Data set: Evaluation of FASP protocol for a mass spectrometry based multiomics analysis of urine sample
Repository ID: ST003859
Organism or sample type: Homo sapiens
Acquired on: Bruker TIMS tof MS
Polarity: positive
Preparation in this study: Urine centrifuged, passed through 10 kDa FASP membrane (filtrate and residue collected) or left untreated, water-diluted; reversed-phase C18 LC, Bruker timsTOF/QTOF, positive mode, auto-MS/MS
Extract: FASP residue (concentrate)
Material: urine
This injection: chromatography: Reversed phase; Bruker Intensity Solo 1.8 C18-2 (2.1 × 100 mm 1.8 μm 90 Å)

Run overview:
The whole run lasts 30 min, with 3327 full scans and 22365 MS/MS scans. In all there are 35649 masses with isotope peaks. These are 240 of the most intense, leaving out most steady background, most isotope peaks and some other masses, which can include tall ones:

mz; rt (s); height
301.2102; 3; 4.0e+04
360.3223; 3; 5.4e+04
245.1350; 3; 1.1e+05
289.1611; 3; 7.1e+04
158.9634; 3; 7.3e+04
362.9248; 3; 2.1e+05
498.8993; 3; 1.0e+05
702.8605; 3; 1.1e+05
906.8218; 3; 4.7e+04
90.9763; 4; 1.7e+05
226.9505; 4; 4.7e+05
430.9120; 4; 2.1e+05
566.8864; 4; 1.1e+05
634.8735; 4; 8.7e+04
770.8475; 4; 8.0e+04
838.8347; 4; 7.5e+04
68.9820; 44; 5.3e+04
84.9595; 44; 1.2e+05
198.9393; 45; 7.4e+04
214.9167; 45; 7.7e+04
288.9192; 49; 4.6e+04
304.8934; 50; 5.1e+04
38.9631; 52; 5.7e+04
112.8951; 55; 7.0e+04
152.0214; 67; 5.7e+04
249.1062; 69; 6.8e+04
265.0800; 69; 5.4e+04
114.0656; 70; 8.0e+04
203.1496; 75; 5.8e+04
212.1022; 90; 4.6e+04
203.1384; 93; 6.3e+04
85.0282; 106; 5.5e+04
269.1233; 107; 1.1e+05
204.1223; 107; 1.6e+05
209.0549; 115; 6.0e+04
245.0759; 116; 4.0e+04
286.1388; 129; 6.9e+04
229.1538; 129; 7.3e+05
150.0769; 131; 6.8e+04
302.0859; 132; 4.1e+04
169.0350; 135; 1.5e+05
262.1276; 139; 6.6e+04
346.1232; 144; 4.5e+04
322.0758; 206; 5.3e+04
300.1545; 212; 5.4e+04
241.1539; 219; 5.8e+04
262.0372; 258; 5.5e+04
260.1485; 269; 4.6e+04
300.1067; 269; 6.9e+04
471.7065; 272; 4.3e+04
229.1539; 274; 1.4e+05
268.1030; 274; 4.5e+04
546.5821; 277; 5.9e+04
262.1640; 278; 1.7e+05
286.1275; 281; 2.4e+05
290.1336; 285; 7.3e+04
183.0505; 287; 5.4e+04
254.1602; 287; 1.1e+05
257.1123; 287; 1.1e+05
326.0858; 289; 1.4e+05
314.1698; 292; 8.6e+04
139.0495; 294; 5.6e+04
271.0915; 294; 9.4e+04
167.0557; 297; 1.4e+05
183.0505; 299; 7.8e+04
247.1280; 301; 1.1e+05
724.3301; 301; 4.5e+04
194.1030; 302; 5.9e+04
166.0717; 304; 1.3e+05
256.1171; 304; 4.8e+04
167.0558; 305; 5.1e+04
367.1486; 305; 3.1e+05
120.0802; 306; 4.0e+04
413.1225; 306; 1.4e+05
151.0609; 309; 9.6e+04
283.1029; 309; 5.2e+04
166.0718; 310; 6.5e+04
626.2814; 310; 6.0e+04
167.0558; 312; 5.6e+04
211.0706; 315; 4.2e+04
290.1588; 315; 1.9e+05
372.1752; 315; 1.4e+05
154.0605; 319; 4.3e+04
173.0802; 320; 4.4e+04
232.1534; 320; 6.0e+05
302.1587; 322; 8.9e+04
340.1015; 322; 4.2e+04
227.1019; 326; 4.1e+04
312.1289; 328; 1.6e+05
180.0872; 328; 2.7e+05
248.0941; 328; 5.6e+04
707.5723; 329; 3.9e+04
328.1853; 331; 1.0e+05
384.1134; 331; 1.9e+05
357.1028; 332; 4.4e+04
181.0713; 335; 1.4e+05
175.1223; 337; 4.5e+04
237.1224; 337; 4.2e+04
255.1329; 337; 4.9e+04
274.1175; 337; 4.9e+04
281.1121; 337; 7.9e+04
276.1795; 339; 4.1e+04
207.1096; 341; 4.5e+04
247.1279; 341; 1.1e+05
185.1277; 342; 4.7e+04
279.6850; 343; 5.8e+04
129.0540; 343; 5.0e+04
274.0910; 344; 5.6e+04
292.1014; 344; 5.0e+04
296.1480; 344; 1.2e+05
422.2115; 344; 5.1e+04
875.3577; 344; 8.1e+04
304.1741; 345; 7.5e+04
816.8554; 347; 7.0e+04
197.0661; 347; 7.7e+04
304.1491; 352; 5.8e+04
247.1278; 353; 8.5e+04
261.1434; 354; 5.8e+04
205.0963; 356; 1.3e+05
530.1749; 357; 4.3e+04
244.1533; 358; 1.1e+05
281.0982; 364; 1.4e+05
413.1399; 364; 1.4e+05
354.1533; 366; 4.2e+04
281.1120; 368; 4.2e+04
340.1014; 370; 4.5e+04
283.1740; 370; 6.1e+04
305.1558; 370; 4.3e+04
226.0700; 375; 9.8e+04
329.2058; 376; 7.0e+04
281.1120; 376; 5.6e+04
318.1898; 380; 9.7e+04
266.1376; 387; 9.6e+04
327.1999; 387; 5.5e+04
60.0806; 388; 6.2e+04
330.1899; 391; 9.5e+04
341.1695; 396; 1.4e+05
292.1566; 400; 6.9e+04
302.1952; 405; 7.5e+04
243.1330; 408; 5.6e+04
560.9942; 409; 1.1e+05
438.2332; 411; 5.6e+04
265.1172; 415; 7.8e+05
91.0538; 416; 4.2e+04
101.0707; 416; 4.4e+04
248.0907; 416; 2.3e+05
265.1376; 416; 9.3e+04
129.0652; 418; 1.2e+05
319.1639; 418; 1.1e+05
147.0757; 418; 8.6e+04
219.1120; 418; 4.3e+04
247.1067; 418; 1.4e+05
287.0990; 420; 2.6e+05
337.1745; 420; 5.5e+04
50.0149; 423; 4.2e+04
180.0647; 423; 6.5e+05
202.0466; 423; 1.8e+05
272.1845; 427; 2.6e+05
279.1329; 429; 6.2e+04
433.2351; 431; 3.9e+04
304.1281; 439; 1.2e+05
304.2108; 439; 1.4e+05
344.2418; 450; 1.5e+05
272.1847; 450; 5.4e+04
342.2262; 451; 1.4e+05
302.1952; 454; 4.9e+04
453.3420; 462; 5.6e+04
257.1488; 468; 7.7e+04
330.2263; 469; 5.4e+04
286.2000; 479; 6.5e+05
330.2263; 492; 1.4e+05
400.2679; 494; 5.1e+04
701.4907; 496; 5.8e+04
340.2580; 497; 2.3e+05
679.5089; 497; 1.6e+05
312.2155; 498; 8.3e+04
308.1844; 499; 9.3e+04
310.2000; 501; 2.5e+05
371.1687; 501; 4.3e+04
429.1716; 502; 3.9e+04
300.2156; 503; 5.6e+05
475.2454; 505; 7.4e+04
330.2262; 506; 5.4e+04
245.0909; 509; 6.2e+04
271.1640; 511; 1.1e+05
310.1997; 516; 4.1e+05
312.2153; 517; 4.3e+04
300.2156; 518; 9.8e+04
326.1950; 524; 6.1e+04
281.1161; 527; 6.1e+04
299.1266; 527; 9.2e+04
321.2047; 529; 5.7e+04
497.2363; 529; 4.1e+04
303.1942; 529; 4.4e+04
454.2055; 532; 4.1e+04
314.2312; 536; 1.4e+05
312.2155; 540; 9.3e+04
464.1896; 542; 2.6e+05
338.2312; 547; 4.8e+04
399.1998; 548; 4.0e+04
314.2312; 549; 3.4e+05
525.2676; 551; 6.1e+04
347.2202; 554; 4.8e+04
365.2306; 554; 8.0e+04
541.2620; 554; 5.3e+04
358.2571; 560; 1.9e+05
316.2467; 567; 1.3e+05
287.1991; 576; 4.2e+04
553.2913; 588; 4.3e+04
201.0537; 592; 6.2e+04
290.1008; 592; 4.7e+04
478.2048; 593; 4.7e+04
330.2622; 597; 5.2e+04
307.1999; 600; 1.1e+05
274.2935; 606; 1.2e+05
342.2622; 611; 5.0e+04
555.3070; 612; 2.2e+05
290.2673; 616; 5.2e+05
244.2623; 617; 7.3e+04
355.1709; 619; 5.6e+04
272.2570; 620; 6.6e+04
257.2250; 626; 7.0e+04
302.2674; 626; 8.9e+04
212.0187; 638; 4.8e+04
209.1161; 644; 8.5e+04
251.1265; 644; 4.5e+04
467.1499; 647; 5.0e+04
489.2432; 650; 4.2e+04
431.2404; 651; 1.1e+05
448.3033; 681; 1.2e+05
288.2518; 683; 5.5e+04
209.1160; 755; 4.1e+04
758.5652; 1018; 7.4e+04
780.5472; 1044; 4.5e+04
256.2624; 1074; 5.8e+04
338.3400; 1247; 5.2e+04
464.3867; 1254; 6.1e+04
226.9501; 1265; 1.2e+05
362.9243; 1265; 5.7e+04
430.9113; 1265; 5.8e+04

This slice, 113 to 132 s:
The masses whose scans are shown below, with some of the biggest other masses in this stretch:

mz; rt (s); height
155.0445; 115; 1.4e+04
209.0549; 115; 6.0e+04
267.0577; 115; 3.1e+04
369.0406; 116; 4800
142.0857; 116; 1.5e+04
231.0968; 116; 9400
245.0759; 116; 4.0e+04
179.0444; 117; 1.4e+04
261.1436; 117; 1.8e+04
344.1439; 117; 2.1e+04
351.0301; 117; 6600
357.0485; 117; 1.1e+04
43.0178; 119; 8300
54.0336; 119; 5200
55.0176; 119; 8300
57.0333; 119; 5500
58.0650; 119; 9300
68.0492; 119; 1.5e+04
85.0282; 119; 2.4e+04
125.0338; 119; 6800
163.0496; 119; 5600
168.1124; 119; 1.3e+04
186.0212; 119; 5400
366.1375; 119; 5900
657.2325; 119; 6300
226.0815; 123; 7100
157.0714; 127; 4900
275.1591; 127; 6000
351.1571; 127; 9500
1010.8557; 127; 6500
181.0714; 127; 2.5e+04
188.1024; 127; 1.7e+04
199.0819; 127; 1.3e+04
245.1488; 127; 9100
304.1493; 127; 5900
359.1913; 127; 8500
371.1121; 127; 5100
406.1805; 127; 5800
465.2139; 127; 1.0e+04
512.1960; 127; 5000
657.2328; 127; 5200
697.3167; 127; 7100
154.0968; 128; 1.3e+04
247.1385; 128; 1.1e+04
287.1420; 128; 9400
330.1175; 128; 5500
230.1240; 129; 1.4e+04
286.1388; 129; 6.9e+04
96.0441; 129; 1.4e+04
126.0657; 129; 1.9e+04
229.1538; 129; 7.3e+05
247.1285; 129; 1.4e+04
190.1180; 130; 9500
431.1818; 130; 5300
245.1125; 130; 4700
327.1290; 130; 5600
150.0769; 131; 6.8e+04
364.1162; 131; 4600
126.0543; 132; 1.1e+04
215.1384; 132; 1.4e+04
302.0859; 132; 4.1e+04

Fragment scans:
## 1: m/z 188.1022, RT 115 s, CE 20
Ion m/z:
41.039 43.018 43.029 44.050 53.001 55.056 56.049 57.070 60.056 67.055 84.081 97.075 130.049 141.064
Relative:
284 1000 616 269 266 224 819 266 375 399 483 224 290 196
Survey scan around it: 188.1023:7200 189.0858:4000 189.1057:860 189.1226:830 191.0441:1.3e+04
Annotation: Ion C7H14N3O3+, likely [M+H]+ of C7H13N3O3; structure open.
Possible structures for C7H13N3O3 [M+H]+ (probability): 6-(diaminomethylideneamino)-2-oxohexanoic acid, NC(N)=NCCCCC(=O)C(=O)O (0.22); 5-guanidino-3-methyl-2-oxopentanoic acid, CC(CCNC(=N)N)C(=O)C(=O)O (0.14); not listed (0.64)
Peaks: m/z 130.049 C5H8NO3+; m/z 84.081 C5H10N+; m/z 67.055 C5H7+; m/z 57.070 C4H9+; m/z 56.049 C3H6N+; m/z 53.001 C3HO+; m/z 44.050 C2H6N+; m/z 43.018 C2H3O+; m/z 41.039 C3H5+

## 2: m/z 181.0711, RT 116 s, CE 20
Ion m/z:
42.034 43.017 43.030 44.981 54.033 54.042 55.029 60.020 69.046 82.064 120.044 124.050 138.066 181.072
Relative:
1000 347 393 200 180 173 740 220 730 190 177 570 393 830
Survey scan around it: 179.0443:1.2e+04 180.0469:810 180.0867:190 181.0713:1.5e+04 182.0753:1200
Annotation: Ion C7H9N4O2+, likely [M+H]+ of C7H8N4O2; structure open.
Possible structures for C7H8N4O2 [M+H]+ (probability): 1,8-dimethyl-3,7-dihydropurine-2,6-dione, Cc1nc2[nH]c(=O)n(C)c(=O)c2[nH]1 (0.16); 3,6-dimethyl-7,9-dihydropurine-2,8-dione, Cc1nc(=O)n(C)c2[nH]c(=O)[nH]c12 (0.13); Paraxanthine, Cn1c(O)nc2ncn(C)c2c1=O (0.12); 1,7-dimethyl-9H-purine-6,8-dione, Cn1cnc2[nH]c(=O)n(C)c2c1=O (0.06); not listed (0.53)
Peaks: m/z 181.072 precursor; m/z 138.066 C6H8N3O+; m/z 124.050 C5H6N3O+; m/z 82.064 C5H8N+; m/z 55.029 C2H3N2+; m/z 54.033 C3H4N+; m/z 43.017 C2H3O+; m/z 42.034 C2H4N+

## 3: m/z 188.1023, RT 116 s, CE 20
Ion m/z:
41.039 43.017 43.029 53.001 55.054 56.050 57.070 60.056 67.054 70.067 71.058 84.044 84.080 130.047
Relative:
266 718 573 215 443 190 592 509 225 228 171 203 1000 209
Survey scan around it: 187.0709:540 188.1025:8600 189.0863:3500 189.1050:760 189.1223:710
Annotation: Ion C7H14N3O3+, likely [M+H]+ of C7H13N3O3; structure open.
Possible structures for C7H13N3O3 [M+H]+ (probability): 6-(diaminomethylideneamino)-2-oxohexanoic acid, NC(N)=NCCCCC(=O)C(=O)O (0.22); 5-guanidino-3-methyl-2-oxopentanoic acid, CC(CCNC(=N)N)C(=O)C(=O)O (0.14); not listed (0.64)
Peaks: m/z 84.080 C5H10N+; m/z 84.044 C4H6NO+; m/z 67.054 C5H7+; m/z 57.070 C4H9+; m/z 56.050 C3H6N+; m/z 55.054 C4H7+; m/z 53.001 C3HO+; m/z 43.017 C2H3O+; m/z 41.039 C3H5+

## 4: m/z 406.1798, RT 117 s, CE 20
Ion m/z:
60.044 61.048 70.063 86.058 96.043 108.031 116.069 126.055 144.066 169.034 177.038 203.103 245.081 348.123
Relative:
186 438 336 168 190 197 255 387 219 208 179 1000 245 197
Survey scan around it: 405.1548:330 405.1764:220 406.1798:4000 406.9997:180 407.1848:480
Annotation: Low-mass fragments fit 126.055 C6H8NO2+, 60.044 C2H6NO+.

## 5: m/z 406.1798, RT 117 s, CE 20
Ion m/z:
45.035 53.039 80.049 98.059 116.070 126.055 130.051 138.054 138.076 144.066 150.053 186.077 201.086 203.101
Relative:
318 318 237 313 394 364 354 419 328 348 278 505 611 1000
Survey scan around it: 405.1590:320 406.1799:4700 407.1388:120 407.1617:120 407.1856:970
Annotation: Precursor loses C8H13NO5 to 203.101. Low-mass fragments fit 126.055 C6H8NO2+, 116.070 C5H10NO2+, 80.049 C5H6N+.

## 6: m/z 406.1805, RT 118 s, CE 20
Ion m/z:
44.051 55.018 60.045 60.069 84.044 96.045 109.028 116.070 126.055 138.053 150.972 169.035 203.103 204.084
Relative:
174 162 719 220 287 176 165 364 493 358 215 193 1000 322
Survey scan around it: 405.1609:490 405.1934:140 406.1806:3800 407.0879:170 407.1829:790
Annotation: Precursor loses C8H13NO5 to 203.103. Low-mass fragments fit 126.055 C6H8NO2+, 116.070 C5H10NO2+, 109.028 C6H5O2+, 96.045 C5H6NO+, 84.044 C4H6NO+, 60.045 C2H6NO+, 55.018 C3H3O+.

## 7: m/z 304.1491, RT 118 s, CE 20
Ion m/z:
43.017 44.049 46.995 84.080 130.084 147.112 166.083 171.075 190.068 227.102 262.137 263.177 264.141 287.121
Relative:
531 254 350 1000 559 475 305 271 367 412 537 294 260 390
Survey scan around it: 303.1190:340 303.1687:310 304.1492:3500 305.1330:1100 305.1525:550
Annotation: Best ion formula, uncertain: C12H22N3O6+.

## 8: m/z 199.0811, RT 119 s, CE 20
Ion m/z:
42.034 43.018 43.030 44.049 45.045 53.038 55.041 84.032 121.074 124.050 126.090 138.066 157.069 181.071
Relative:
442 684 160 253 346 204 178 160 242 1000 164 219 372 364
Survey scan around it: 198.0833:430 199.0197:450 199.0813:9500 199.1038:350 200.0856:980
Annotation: The ion is C7H11N4O3+. Another ion of the same compound would help confirm this.
Peaks: m/z 181.071 C7H9N4O2+; m/z 138.066 C6H8N3O+; m/z 124.050 C5H6N3O+; m/z 53.038 C4H5+; m/z 44.049 C2H6N+; m/z 43.018 C2H3O+; m/z 42.034 C2H4N+

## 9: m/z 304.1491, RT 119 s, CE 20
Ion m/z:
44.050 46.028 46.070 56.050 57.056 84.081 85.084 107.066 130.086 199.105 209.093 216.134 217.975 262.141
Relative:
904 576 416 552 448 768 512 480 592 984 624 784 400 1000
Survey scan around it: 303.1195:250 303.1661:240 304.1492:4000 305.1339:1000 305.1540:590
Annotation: Best ion formula, uncertain: C12H22N3O6+.

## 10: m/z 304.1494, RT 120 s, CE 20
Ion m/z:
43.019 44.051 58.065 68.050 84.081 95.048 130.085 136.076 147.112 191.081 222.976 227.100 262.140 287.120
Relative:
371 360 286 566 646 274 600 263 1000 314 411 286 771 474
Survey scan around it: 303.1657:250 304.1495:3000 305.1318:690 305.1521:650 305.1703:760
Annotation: Best ion formula, uncertain: C12H22N3O6+. Class: Carboxylic acids and derivatives.
Possible structures for C12H21N3O6 [M+H]+ (probability): NOTA, O=C(O)CN1CCN(CC(=O)O)CCN(CC(=O)O)CC1 (0.38); not listed (0.62)
Peaks: m/z 191.081 C10H11N2O2+; m/z 147.112 C6H15N2O2+; m/z 136.076 C8H10NO+; m/z 130.085 C6H12NO2+; m/z 95.048 C4H5N3+•; m/z 84.081 C5H10N+; m/z 68.050 C4H6N+; m/z 58.065 C3H8N+; m/z 43.019 C2H3O+

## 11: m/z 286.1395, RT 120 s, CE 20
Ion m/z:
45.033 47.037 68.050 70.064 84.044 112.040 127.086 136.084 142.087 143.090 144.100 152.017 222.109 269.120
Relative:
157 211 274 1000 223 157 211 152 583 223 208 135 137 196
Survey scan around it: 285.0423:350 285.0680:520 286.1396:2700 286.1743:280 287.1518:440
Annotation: Ion C12H20N3O5+, likely [M+H]+ of C12H19N3O5; structure open. A better scan would help confirm this.
Possible structures for C12H19N3O5 [M+H]+ (probability): CC(=O)NCCc1cn(C2OC(CO)C(O)C2O)cn1 (in silico) (0.12); not listed (0.88)
Peaks: m/z 142.087 C7H12NO2+; m/z 127.086 C6H11N2O+; m/z 84.044 C4H6NO+; m/z 70.064 C4H8N+; m/z 68.050 C4H6N+; m/z 45.033 C2H5O+

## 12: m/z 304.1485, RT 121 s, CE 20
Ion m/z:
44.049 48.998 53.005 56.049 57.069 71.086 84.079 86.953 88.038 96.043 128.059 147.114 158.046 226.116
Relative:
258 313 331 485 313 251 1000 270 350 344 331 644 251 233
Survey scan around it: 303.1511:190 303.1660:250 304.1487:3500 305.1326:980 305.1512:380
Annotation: Best ion formula, uncertain: C12H22N3O6+. A better scan would help confirm this.

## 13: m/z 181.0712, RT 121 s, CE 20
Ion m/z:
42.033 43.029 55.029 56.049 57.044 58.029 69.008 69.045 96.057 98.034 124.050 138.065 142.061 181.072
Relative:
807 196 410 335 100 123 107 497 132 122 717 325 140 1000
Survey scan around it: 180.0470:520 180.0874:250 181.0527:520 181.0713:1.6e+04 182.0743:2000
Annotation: Appears at about the same time as scan 8, which has this ion among its fragments, so it may be a piece formed before the scan. Without that clue: Ion C7H9N4O2+, likely [M+H]+ of C7H8N4O2; structure open.
Possible structures for C7H8N4O2 [M+H]+ (probability): 1,7-dimethyl-9H-purine-6,8-dione, Cn1cnc2[nH]c(=O)n(C)c2c1=O (0.08); 1-methyl-8-methylidene-7,9-dihydro-3H-purine-2,6-dione, C=C1Nc2[nH]c(=O)n(C)c(=O)c2N1 (0.05); Paraxanthine, Cn1c(O)nc2ncn(C)c2c1=O (0.04); Theophylline, Cn1c(=O)c2[nH]cnc2n(C)c1=O (0.03); 1,9-dimethyl-7H-purine-6,8-dione, Cn1cnc2c([nH]c(=O)n2C)c1=O (0.03); not listed (0.77)
Peaks: m/z 181.072 precursor; m/z 142.061 C5H8N3O2+; m/z 138.065 C6H8N3O+; m/z 124.050 C5H6N3O+; m/z 98.034 C3H4N3O+; m/z 69.045 C3H5N2+; m/z 69.008 C2HN2O+; m/z 58.029 C2H4NO+; m/z 57.044 C2H5N2+; m/z 56.049 C3H6N+; m/z 55.029 C2H3N2+; m/z 42.033 C2H4N+

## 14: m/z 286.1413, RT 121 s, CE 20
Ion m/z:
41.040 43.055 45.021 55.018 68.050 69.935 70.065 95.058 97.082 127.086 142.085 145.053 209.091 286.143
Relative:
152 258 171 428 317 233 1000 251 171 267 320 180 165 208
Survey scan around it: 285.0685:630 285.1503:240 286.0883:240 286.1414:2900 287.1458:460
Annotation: Low-mass fragments fit 142.085 C7H12NO2+, 127.086 C6H11N2O+, 70.065 C4H8N+, 55.018 C3H3O+.

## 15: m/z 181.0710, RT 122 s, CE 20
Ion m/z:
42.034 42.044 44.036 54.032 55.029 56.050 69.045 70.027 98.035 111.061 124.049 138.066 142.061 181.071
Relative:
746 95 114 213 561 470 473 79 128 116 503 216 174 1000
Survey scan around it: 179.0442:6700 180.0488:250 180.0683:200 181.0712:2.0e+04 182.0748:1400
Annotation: Elutes with scan 8, whose fragments include this mass, so it may be a piece broken off in the ion source. Going by this scan only: Ion C7H9N4O2+, likely [M+H]+ of C7H8N4O2; structure open.
Possible structures for C7H8N4O2 [M+H]+ (probability): 1,8-dimethyl-3,7-dihydropurine-2,6-dione, Cc1nc2[nH]c(=O)n(C)c(=O)c2[nH]1 (0.16); 3,6-dimethyl-7,9-dihydropurine-2,8-dione, Cc1nc(=O)n(C)c2[nH]c(=O)[nH]c12 (0.13); Paraxanthine, Cn1c(O)nc2ncn(C)c2c1=O (0.12); 1,7-dimethyl-9H-purine-6,8-dione, Cn1cnc2[nH]c(=O)n(C)c2c1=O (0.06); not listed (0.53)
Peaks: m/z 181.071 precursor; m/z 142.061 C5H8N3O2+; m/z 138.066 C6H8N3O+; m/z 124.049 C5H6N3O+; m/z 98.035 C3H4N3O+; m/z 69.045 C3H5N2+; m/z 56.050 C3H6N+; m/z 55.029 C2H3N2+; m/z 42.034 C2H4N+

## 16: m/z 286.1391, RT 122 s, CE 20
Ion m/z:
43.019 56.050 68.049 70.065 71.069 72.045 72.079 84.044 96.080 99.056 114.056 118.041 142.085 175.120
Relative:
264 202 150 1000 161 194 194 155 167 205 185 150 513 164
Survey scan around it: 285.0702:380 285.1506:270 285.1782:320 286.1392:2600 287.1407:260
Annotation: Ion C12H20N3O5+, likely [M+H]+ of C12H19N3O5; structure open. A better scan would help confirm this.
Possible structures for C12H19N3O5 [M+H]+ (probability): CC(=O)NCCc1cn(C2OC(CO)C(O)C2O)cn1 (in silico) (0.12); not listed (0.88)
Peaks: m/z 142.085 C7H12NO2+; m/z 118.041 C8H6O+•; m/z 99.056 C4H7N2O+; m/z 96.080 C6H10N+; m/z 84.044 C4H6NO+; m/z 72.045 C3H6NO+; m/z 70.065 C4H8N+; m/z 68.049 C4H6N+; m/z 56.050 C3H6N+; m/z 43.019 C2H3O+

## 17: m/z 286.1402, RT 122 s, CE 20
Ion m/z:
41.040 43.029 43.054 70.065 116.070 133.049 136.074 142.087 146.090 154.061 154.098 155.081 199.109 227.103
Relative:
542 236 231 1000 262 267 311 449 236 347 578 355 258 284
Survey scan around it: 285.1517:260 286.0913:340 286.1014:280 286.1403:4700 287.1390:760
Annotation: Best ion formula, uncertain: C15H21NNaO3+.

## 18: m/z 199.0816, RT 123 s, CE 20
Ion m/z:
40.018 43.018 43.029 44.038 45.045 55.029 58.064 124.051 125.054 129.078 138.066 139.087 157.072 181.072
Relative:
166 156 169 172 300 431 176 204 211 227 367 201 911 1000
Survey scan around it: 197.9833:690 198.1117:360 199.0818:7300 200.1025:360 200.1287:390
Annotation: [M+H]+ of C7H10N4O3; best candidate, uncertain: 5-Acetylamino-6-amino-3-methyluracil, CC(=O)Nc1c(N)[nH]c(=O)n(C)c1=O.
Possible structures for C7H10N4O3 [M+H]+ (probability): 5-Acetylamino-6-amino-3-methyluracil, CC(=O)Nc1c(N)[nH]c(=O)n(C)c1=O (0.62); 6-amino-5[N-methylformylamino]-1-methyluracil, CC(=O)Nc1c(O)nc(=O)n(C)c1N (0.05); not listed (0.33)
Peaks: m/z 181.072 C7H9N4O2+; m/z 138.066 C6H8N3O+; m/z 58.064 C3H8N+; m/z 55.029 C2H3N2+; m/z 43.018 C2H3O+; m/z 40.018 C2H2N+

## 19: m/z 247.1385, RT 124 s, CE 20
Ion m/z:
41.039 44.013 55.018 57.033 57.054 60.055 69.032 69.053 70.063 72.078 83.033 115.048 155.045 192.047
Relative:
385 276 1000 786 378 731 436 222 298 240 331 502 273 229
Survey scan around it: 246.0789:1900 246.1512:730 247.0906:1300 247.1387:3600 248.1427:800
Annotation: Best ion formula, uncertain: C9H19N4O4+. This spectrum alone may not be enough to confirm it.
Peaks: m/z 155.045 C6H7N2O3+; m/z 69.032 C4H5O+; m/z 57.033 C3H5O+; m/z 55.018 C3H3O+; m/z 44.013 CH2NO+; m/z 41.039 C3H5+

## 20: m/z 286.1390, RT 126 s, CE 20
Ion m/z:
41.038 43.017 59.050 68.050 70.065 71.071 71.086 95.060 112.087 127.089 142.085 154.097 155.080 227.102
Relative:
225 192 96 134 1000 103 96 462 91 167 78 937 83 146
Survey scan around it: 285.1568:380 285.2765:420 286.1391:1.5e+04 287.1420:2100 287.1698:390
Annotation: Ion C12H20N3O5+, likely [M+H]+ of C12H19N3O5; structure open.
Possible structures for C12H19N3O5 [M+H]+ (probability): CC(=O)NCCc1cn(C2OC(CO)C(O)C2O)cn1 (in silico) (0.17); not listed (0.83)
Peaks: m/z 227.102 C10H15N2O4+; m/z 154.097 C7H12N3O+; m/z 142.085 C7H12NO2+; m/z 112.087 C5H10N3+; m/z 95.060 C5H7N2+; m/z 71.086 C5H11+; m/z 70.065 C4H8N+; m/z 43.017 C2H3O+; m/z 41.038 C3H5+

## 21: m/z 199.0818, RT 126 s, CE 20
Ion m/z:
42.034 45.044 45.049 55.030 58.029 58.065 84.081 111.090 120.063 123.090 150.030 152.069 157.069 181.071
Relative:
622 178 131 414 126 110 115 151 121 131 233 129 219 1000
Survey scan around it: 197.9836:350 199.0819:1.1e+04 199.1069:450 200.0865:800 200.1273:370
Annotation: 5-Acetylamino-6-amino-3-methyluracil, CC(=O)Nc1c(N)[nH]c(=O)n(C)c1=O; C7H10N4O3, [M+H]+. No standard was run. Class: Organonitrogen compounds.
Possible structures for C7H10N4O3 [M+H]+ (probability): 5-Acetylamino-6-amino-3-methyluracil, CC(=O)Nc1c(N)[nH]c(=O)n(C)c1=O (0.93); not listed (0.07)
Peaks: m/z 181.071 C7H9N4O2+; m/z 152.069 C6H8N4O+•; m/z 150.030 C6H4N3O2+; m/z 111.090 C6H11N2+; m/z 84.081 C5H10N+; m/z 58.065 C3H8N+; m/z 58.029 C2H4NO+; m/z 55.030 C2H3N2+; m/z 42.034 C2H4N+

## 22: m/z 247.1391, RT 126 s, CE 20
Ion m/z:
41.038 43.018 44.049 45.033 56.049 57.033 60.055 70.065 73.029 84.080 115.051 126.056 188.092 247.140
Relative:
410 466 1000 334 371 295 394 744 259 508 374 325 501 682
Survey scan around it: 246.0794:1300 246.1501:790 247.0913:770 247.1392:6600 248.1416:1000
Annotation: Best ion formula, uncertain: C9H19N4O4+. This spectrum alone may not be enough to confirm it.
Peaks: m/z 247.140 precursor; m/z 188.092 C8H14NO4+; m/z 115.051 C4H7N2O2+; m/z 84.080 C5H10N+; m/z 73.029 C3H5O2+; m/z 70.065 C4H8N+; m/z 57.033 C3H5O+; m/z 56.049 C3H6N+; m/z 45.033 C2H5O+; m/z 44.049 C2H6N+; m/z 43.018 C2H3O+; m/z 41.038 C3H5+

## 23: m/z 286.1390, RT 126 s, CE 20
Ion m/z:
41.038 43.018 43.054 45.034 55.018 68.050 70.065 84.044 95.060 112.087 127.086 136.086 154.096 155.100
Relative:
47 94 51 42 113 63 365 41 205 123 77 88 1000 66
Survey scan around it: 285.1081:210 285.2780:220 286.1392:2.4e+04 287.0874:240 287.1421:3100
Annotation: Ion C12H20N3O5+, likely [M+H]+ of C12H19N3O5; structure open.
Possible structures for C12H19N3O5 [M+H]+ (probability): CC(=O)NCCc1cn(C2OC(CO)C(O)C2O)cn1 (in silico) (0.17); not listed (0.83)
Peaks: m/z 154.096 C7H12N3O+; m/z 136.086 C7H10N3+; m/z 127.086 C6H11N2O+; m/z 112.087 C5H10N3+; m/z 95.060 C5H7N2+; m/z 84.044 C4H6NO+; m/z 70.065 C4H8N+; m/z 55.018 C3H3O+; m/z 45.034 C2H5O+; m/z 43.054 C3H7+; m/z 43.018 C2H3O+; m/z 41.038 C3H5+

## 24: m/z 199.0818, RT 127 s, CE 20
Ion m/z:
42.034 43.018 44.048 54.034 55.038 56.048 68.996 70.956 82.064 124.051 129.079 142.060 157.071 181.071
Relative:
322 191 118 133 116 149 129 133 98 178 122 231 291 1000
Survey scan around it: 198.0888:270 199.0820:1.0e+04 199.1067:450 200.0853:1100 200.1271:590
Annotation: [M+H]+ of C7H10N4O3; best candidate, uncertain: 5-Acetylamino-6-amino-3-methyluracil, CC(=O)Nc1c(N)[nH]c(=O)n(C)c1=O.
Possible structures for C7H10N4O3 [M+H]+ (probability): 5-Acetylamino-6-amino-3-methyluracil, CC(=O)Nc1c(N)[nH]c(=O)n(C)c1=O (0.61); 2-hydroxy-1,7-dimethyl-3,9-dihydro-2H-purine-6,8-dione, CN1C(=O)c2c([nH]c(=O)n2C)NC1O (0.05); 6-Amino-5-formamido-1,3-dimethyluracil, Cn1c(N)c(NC=O)c(=O)n(C)c1=O (0.04); not listed (0.30)
Peaks: m/z 181.071 C7H9N4O2+; m/z 157.071 C5H9N4O2+; m/z 142.060 C5H8N3O2+; m/z 124.051 C5H6N3O+; m/z 82.064 C5H8N+; m/z 68.996 C3HO2+; m/z 56.048 C3H6N+; m/z 54.034 C3H4N+; m/z 44.048 C2H6N+; m/z 43.018 C2H3O+; m/z 42.034 C2H4N+

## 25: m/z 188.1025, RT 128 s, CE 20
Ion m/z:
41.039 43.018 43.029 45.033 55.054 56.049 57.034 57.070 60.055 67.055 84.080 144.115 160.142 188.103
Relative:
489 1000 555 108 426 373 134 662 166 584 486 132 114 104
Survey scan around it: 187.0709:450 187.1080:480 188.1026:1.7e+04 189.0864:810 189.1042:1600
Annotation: Ion C7H14N3O3+, likely [M+H]+ of C7H13N3O3; structure open.
Possible structures for C7H13N3O3 [M+H]+ (probability): 6-(diaminomethylideneamino)-2-oxohexanoic acid, NC(N)=NCCCCC(=O)C(=O)O (0.22); 5-guanidino-3-methyl-2-oxopentanoic acid, CC(CCNC(=N)N)C(=O)C(=O)O (0.14); not listed (0.64)
Peaks: m/z 188.103 precursor; m/z 84.080 C5H10N+; m/z 67.055 C5H7+; m/z 57.070 C4H9+; m/z 57.034 C3H5O+; m/z 56.049 C3H6N+; m/z 55.054 C4H7+; m/z 43.018 C2H3O+; m/z 41.039 C3H5+

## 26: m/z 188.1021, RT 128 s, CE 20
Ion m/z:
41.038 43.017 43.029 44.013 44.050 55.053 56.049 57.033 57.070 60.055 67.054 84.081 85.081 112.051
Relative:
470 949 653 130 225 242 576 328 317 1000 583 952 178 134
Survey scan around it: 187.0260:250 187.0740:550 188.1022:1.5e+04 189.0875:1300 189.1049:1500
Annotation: Ion C7H14N3O3+, likely [M+H]+ of C7H13N3O3; structure open.
Possible structures for C7H13N3O3 [M+H]+ (probability): 6-(diaminomethylideneamino)-2-oxohexanoic acid, NC(N)=NCCCCC(=O)C(=O)O (0.22); 5-guanidino-3-methyl-2-oxopentanoic acid, CC(CCNC(=N)N)C(=O)C(=O)O (0.14); not listed (0.64)
Peaks: m/z 112.051 C4H6N3O+; m/z 84.081 C5H10N+; m/z 67.054 C5H7+; m/z 57.070 C4H9+; m/z 57.033 C3H5O+; m/z 56.049 C3H6N+; m/z 55.053 C4H7+; m/z 44.050 C2H6N+; m/z 44.013 CH2NO+; m/z 43.017 C2H3O+; m/z 41.038 C3H5+

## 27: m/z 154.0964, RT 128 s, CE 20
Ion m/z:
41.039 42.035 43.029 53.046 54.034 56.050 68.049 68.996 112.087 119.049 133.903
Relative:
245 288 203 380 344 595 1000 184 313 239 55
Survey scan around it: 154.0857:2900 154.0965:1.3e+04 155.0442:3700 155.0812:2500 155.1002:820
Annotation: Elutes with scan 20, which has this ion among its fragments, so it may be a piece formed before the scan. Without that clue: Best ion formula, uncertain: C7H12N3O+.
Possible structures for C7H11N3O [M+H]+ (probability): N-Acetylhistamine, CC(=O)NCCc1c[nH]cn1 (0.12); not listed (0.88)
Peaks: m/z 112.087 C5H10N3+; m/z 68.049 C4H6N+; m/z 56.050 C3H6N+; m/z 54.034 C3H4N+; m/z 41.039 C3H5+

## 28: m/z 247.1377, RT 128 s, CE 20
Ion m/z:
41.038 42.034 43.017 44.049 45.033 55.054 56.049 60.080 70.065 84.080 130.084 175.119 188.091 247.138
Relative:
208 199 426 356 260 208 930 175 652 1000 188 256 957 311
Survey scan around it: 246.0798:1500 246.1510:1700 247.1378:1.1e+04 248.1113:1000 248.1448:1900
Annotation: Low-mass fragments fit 70.065 C4H8N+, 60.080 C3H10N+, 55.054 C4H7+, 45.033 C2H5O+, 44.049 C2H6N+, 43.017 C2H3O+, 42.034 C2H4N+, 41.038 C3H5+.

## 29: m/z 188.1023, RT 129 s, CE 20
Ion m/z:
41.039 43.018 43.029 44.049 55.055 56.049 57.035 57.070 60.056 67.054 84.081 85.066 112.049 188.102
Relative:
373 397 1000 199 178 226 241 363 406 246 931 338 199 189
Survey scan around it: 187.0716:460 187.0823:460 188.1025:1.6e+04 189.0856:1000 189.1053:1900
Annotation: Ion C7H14N3O3+, likely [M+H]+ of C7H13N3O3; structure open.
Possible structures for C7H13N3O3 [M+H]+ (probability): 6-(diaminomethylideneamino)-2-oxohexanoic acid, NC(N)=NCCCCC(=O)C(=O)O (0.22); 5-guanidino-3-methyl-2-oxopentanoic acid, CC(CCNC(=N)N)C(=O)C(=O)O (0.14); not listed (0.64)
Peaks: m/z 188.102 precursor; m/z 84.081 C5H10N+; m/z 67.054 C5H7+; m/z 57.070 C4H9+; m/z 56.049 C3H6N+; m/z 55.055 C4H7+; m/z 44.049 C2H6N+; m/z 43.018 C2H3O+; m/z 41.039 C3H5+

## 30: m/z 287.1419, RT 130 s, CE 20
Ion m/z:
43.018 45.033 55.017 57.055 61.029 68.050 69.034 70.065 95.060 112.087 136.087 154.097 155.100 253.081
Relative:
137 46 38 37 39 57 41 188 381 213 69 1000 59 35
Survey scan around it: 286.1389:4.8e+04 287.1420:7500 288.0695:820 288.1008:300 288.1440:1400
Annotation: Ion C12H20N3O5+, likely [M+H]+ of C12H19N3O5; structure open. The selected precursor is its M+1 isotope peak.

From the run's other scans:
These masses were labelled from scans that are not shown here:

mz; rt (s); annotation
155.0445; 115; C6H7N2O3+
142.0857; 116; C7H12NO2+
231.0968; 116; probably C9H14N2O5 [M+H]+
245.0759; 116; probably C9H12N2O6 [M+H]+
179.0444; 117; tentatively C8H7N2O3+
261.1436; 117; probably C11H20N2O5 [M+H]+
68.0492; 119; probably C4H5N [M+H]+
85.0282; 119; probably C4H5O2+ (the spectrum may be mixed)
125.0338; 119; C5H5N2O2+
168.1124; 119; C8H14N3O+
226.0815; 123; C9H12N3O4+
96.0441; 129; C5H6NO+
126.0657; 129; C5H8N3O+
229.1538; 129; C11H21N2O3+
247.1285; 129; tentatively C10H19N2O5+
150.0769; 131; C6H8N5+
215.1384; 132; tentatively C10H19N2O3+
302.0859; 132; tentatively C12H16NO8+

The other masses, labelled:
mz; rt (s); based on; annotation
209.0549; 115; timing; probably [M+H-2H2O]+ of the molecule that gives 245.0759 (C9H12N2O6)
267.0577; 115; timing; probably [M+Na]+ of the molecule that gives 245.0759 (C9H12N2O6)
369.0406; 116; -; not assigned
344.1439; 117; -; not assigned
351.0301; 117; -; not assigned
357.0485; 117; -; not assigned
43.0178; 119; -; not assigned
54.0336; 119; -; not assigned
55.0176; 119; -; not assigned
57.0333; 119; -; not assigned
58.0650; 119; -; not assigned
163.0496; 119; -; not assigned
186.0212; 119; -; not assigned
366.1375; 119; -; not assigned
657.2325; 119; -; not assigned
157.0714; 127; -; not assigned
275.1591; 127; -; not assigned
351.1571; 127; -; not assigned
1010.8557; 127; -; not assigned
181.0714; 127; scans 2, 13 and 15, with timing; probably [M+H-H2O]+ of the molecule that gives 199.0819 (5-Acetylamino-6-amino-3-methyluracil)
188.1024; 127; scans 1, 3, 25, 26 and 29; probably C7H13N3O3 [M+H]+
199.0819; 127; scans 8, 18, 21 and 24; 5-Acetylamino-6-amino-3-methyluracil, C7H10N4O3 [M+H]+
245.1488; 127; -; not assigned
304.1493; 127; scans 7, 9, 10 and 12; tentatively C12H22N3O6+
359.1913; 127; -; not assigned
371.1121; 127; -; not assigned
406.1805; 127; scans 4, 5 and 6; not assigned
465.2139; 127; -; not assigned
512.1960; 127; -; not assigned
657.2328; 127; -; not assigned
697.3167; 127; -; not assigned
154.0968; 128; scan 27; tentatively C7H12N3O+
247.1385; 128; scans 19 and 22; tentatively C9H19N4O4+
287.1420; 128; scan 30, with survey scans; probably an isotope peak of 286.1388
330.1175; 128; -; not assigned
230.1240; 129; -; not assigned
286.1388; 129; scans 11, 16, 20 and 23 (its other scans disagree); probably C12H19N3O5 [M+H]+
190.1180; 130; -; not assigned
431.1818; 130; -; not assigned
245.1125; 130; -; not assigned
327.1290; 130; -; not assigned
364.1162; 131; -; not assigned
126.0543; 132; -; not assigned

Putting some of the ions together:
- At 116 s, 3 masses probably come from one molecule, C9H12N2O6: 245.0759 [M+H]+, 267.0577 [M+Na]+ and 209.0549 [M+H-2H2O]+.
- At 127 s, 2 masses probably come from one molecule, 5-Acetylamino-6-amino-3-methyluracil (C7H10N4O3): 199.0819 [M+H]+ and 181.0714 [M+H-H2O]+.